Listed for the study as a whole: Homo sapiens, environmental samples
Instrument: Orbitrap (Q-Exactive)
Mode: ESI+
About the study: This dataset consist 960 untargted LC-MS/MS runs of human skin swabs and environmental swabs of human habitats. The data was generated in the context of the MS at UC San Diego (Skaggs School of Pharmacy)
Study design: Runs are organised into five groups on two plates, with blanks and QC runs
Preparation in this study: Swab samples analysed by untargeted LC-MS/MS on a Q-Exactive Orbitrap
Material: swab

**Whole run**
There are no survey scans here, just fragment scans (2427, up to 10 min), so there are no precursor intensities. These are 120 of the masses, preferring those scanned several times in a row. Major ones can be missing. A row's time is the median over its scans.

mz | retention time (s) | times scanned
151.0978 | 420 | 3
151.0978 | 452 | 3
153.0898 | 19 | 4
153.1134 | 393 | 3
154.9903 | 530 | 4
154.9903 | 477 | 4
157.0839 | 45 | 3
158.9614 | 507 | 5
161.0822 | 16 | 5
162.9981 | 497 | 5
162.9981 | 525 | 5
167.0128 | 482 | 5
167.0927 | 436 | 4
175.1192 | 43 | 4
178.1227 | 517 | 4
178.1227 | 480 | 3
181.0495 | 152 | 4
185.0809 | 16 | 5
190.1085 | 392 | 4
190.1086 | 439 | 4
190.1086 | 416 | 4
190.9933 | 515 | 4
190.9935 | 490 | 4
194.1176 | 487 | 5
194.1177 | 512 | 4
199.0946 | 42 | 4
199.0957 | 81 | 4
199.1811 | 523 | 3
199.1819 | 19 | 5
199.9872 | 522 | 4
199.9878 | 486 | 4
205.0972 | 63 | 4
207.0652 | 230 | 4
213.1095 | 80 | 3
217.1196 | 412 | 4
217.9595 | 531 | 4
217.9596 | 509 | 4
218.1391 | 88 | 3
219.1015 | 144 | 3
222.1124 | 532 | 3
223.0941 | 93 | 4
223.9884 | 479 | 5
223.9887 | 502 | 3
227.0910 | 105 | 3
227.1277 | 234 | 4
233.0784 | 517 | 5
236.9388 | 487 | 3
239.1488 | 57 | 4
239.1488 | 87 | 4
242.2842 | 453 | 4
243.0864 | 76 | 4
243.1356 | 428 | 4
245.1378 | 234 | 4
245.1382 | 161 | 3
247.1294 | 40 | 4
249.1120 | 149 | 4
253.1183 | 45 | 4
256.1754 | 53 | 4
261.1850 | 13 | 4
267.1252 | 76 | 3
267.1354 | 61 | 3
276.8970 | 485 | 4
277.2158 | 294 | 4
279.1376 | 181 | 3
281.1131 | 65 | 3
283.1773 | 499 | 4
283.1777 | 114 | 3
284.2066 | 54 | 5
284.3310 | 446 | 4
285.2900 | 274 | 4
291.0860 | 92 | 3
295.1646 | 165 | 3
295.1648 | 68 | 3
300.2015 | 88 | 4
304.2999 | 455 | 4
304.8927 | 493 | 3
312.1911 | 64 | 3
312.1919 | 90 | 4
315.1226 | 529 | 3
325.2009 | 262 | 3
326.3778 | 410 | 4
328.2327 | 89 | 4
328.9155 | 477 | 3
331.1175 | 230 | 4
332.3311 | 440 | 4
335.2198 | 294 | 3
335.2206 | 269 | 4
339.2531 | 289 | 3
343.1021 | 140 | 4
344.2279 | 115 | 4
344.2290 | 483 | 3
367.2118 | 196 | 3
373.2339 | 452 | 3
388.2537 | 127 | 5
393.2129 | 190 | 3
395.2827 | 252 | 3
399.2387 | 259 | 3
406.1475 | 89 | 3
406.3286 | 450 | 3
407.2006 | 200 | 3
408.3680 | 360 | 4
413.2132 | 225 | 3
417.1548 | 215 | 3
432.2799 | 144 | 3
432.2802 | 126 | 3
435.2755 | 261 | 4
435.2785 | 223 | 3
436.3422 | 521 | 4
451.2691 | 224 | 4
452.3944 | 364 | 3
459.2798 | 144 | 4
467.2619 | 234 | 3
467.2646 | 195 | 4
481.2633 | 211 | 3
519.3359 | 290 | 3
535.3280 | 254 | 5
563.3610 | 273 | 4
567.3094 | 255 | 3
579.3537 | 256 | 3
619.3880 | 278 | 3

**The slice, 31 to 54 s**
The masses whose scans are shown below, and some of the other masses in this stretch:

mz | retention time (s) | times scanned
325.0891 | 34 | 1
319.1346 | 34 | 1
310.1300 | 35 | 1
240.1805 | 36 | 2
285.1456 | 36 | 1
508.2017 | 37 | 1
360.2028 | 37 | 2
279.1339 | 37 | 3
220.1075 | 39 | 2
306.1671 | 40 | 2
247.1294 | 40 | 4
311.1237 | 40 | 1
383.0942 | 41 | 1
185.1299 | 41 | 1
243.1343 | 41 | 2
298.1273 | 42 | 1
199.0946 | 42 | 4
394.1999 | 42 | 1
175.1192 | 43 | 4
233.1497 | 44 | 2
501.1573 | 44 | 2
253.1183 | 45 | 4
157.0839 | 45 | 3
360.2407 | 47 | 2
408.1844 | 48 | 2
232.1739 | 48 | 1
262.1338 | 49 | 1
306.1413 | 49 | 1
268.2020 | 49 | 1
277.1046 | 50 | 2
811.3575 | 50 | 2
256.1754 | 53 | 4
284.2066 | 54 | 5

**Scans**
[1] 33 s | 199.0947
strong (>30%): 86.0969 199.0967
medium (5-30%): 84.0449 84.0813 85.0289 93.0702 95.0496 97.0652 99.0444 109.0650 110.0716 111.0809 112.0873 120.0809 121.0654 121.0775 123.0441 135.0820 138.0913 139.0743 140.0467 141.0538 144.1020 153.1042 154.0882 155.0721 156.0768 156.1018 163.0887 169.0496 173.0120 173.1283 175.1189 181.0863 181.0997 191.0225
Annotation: Precursor loses C2H4O2 to 139.0743. Low-mass fragments fit 120.0809 C8H10N+. No confident formula. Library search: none.

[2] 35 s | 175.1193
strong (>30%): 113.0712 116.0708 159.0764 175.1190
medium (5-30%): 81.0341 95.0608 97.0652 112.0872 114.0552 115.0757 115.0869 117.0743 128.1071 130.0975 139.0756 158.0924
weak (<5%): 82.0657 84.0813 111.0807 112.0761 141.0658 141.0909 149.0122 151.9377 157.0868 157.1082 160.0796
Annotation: Composition C6H15N4O2+; not identified further. (p = 0.92).
Peaks:
  175.1190 = C6H15N4O2+ precursor
  158.0924 = C6H12N3O2+
  157.1082 = C6H13N4O+
  130.0975 = C5H12N3O+
  116.0708 = C5H10NO2+
  115.0869 = C5H11N2O+
  114.0552 = C5H8NO2+
  113.0712 = C5H9N2O+
  112.0872 = C5H10N3+
  95.0608 = C5H7N2+

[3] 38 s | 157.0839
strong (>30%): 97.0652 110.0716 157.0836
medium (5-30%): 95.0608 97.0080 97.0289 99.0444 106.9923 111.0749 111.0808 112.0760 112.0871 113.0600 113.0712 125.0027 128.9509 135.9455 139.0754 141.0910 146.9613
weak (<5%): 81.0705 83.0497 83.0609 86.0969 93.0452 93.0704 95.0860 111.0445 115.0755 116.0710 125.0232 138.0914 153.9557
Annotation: Ion formula probably C6H14NaO3+. The call may need more than this one scan.

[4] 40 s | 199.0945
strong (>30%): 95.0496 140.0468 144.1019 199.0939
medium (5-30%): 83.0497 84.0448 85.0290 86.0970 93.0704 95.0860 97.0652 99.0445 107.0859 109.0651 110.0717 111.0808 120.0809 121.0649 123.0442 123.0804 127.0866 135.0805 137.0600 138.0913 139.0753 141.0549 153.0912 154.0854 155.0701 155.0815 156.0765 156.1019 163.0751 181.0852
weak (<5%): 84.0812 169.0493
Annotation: Precursor loses H2O to 181.0852. Low-mass fragments fit 156.0765 C6H10N3O2+, 120.0809 C8H10N+. No confident formula. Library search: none.

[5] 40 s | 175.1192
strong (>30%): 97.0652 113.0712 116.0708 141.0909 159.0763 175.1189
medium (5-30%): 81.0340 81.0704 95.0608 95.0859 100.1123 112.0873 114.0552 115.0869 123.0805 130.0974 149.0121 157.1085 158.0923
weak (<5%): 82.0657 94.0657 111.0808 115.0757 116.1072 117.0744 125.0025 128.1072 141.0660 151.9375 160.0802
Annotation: C6H15N4O2+; most likely C6H14N4O2 as [M+H]+. No structure assigned.

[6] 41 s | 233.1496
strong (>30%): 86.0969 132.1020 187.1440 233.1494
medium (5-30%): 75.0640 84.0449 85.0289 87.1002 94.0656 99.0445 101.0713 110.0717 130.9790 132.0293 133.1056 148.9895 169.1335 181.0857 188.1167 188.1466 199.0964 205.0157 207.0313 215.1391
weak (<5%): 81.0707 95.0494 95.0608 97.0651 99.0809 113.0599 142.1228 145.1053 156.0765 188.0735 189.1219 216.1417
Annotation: C10H21N2O4+; most likely C10H20N2O4 as [M+H]+. No structure assigned. (p = 0.99). Likely class: Carboxylic acids and derivatives.
Peaks:
  233.1494 = C10H21N2O4+ precursor
  215.1391 = C10H19N2O3+
  187.1440 = C9H19N2O2+
  169.1335 = C9H17N2O+
  142.1228 = C8H16NO+
  132.1020 = C6H14NO2+
  132.0293 = C4H6NO4+
  113.0599 = C6H9O2+
  101.0713 = C4H9N2O+
  99.0445 = C5H7O2+
  95.0608 = C5H7N2+
  95.0494 = C6H7O+
  94.0656 = C6H8N+
  86.0969 = C5H12N+
  85.0289 = C4H5O2+
  84.0449 = C4H6NO+

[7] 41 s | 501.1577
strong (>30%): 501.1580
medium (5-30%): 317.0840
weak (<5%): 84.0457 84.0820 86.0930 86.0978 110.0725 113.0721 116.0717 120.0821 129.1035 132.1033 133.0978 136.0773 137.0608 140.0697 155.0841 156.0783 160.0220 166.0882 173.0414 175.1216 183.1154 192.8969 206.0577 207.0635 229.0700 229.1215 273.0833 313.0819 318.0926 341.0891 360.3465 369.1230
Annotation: Low-mass fragments fit 137.0608 C8H9O2+, 116.0717 C5H10NO2+. No confident formula. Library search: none.

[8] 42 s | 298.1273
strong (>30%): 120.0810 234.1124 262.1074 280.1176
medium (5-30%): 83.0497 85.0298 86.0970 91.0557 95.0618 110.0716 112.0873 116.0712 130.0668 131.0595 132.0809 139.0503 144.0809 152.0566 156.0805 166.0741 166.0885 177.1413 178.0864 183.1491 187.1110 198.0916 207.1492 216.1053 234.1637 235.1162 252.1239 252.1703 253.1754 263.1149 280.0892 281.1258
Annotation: C14H20NO6+; most likely C14H19NO6 as [M+H]+. No structure assigned. (p = 0.92). Likely class: Carboxylic acids and derivatives.
Peaks:
  281.1258 = C14H19NO5+•
  280.1176 = C14H18NO5+
  262.1074 = C14H16NO4+
  252.1239 = C13H18NO4+
  234.1124 = C13H16NO3+
  198.0916 = C13H12NO+
  187.1110 = C13H15O+
  178.0864 = C10H12NO2+
  156.0805 = C11H10N+
  144.0809 = C10H10N+
  132.0809 = C9H10N+
  120.0810 = C8H10N+
  116.0712 = C5H10NO2+
  86.0970 = C5H12N+
  83.0497 = C5H7O+
Possible structures for C14H19NO6 [M+H]+ (probability):
  O=C(O)C(Cc1ccccc1)NCC1(O)OCC(O)C1O: 0.24
  O=C(O)C(Cc1ccccc1)NCC(=O)C(O)C(O)CO: 0.19
  none of these: 0.57

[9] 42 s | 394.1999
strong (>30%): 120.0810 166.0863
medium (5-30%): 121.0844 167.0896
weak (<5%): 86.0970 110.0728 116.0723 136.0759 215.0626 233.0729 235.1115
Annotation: C19H28N3O6+; most likely C19H27N3O6 as [M+H]+. No structure assigned. (p = 0.98).
Peaks:
  166.0863 = C9H12NO2+
  136.0759 = C8H10NO+
  120.0810 = C8H10N+

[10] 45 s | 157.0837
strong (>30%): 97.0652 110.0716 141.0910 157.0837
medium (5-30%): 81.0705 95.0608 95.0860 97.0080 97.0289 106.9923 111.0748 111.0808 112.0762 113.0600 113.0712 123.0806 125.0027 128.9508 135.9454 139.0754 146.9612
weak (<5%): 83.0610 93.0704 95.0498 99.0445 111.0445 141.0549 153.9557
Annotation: Ion formula probably C6H14NaO3+. The call may need more than this one scan.

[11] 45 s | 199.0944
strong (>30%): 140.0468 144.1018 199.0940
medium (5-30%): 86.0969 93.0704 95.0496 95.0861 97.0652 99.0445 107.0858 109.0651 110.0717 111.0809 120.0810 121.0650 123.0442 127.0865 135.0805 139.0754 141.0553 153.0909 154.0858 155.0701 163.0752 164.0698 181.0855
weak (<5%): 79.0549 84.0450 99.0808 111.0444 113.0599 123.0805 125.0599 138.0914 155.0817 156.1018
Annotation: Low-mass fragments fit 141.0553 C7H9O3+, 120.0810 C8H10N+, 99.0808 C6H11O+. No confident formula. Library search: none.

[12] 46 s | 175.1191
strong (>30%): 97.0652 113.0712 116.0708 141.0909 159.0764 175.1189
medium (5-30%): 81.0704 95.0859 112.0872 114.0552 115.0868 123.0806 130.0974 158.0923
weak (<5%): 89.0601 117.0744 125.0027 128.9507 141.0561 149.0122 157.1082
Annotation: C6H15N4O2+; most likely C6H14N4O2 as [M+H]+. No structure assigned.

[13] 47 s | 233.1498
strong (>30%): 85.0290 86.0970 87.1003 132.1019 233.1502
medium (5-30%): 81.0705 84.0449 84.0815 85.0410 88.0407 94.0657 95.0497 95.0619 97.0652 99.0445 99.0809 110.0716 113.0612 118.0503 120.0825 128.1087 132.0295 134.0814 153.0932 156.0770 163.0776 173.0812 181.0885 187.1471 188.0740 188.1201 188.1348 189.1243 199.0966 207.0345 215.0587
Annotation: C10H21N2O4+; most likely C10H20N2O4 as [M+H]+. No structure assigned. (p = 0.72). Likely class: Carboxylic acids and derivatives.
Peaks:
  233.1502 = C10H21N2O4+ precursor
  189.1243 = C8H17N2O3+
  173.0812 = C8H13O4+
  134.0814 = C5H12NO3+
  132.1019 = C6H14NO2+
  132.0295 = C4H6NO4+
  118.0503 = C4H8NO3+
  99.0809 = C6H11O+
  99.0445 = C5H7O2+
  97.0652 = C6H9O+
  95.0497 = C6H7O+
  94.0657 = C6H8N+
  86.0970 = C5H12N+
  85.0290 = C4H5O2+
  84.0815 = C5H10N+
  84.0449 = C4H6NO+
  81.0705 = C6H9+

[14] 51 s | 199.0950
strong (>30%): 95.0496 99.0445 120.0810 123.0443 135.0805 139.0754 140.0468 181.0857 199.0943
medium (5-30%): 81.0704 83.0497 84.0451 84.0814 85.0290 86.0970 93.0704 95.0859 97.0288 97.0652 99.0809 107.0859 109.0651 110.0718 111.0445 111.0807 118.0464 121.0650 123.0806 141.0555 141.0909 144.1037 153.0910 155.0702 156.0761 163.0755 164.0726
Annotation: Precursor loses H2O to 181.0857, CH2O2 to 153.0910, C2H4O2 to 139.0754. Low-mass fragments fit 141.0555 C7H9O3+, 120.0810 C8H10N+, 111.0807 C7H11O+, 111.0445 C6H7O2+, 109.0651 C7H9O+, 107.0859 C8H11+, 99.0809 C6H11O+, 99.0445 C5H7O2+, 97.0652 C6H9O+, 97.0288 C5H5O2+, 95.0859 C7H11+, 95.0496 C6H7O+. No confident formula. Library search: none.

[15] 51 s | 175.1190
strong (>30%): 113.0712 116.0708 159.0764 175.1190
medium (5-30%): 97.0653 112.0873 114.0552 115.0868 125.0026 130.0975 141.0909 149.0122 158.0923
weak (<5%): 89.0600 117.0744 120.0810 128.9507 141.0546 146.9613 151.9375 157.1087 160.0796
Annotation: Composition C6H15N4O2+; not identified further. (p = 0.92).
Peaks:
  175.1190 = C6H15N4O2+ precursor
  158.0923 = C6H12N3O2+
  157.1087 = C6H13N4O+
  130.0975 = C5H12N3O+
  116.0708 = C5H10NO2+
  115.0868 = C5H11N2O+
  114.0552 = C5H8NO2+
  113.0712 = C5H9N2O+
  112.0873 = C5H10N3+

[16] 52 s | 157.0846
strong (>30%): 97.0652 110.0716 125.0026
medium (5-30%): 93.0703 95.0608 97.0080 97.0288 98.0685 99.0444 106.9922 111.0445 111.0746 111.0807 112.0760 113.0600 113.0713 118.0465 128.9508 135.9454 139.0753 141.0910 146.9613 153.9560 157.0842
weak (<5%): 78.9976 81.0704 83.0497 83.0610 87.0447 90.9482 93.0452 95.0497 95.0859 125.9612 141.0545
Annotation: Precursor loses H2O to 139.0753. Low-mass fragments fit 113.0713 C5H9N2O+, 113.0600 C6H9O2+, 112.0760 C6H10NO+, 111.0807 C7H11O+, 111.0445 C6H7O2+, 99.0444 C5H7O2+, 97.0652 C6H9O+, 97.0288 C5H5O2+, 95.0608 C5H7N2+, 93.0703 C7H9+. No confident formula. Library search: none.

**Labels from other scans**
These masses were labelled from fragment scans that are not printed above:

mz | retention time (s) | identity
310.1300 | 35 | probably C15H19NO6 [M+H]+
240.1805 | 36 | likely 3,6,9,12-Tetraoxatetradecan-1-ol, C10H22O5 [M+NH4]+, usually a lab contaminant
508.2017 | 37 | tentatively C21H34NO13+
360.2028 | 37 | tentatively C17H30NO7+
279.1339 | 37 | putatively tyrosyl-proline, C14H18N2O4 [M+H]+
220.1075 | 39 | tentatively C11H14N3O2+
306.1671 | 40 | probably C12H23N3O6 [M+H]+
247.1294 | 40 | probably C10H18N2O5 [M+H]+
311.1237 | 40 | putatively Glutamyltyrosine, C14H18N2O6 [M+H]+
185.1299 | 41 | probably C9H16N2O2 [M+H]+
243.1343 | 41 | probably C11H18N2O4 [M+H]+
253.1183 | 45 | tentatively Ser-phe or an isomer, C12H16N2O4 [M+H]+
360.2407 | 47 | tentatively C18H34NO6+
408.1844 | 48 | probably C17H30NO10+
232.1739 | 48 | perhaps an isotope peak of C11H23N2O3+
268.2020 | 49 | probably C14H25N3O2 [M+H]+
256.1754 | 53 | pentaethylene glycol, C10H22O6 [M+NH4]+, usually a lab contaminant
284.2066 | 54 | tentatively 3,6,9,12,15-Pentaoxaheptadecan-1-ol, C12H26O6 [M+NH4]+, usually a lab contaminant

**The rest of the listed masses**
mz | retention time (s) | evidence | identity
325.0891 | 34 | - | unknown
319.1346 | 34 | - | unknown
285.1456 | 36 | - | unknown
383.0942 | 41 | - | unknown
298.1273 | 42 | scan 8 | probably C14H19NO6 [M+H]+
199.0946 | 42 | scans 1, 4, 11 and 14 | unknown
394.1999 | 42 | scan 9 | probably C19H27N3O6 [M+H]+
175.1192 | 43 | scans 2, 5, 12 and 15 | probably C6H14N4O2 [M+H]+
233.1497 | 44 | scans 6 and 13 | probably C10H20N2O4 [M+H]+
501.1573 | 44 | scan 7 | unknown
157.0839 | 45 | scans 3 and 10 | tentatively C6H14NaO3+
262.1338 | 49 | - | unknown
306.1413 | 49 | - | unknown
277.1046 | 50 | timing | probably [M+K]+ of the molecule that gives 256.1754 (pentaethylene glycol), usually a lab contaminant
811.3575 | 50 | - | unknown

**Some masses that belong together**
- At 53 s, 2 masses probably come from one molecule, pentaethylene glycol (C10H22O6), usually a lab contaminant: 256.1754 [M+NH4]+ and 277.1046 [M+K]+.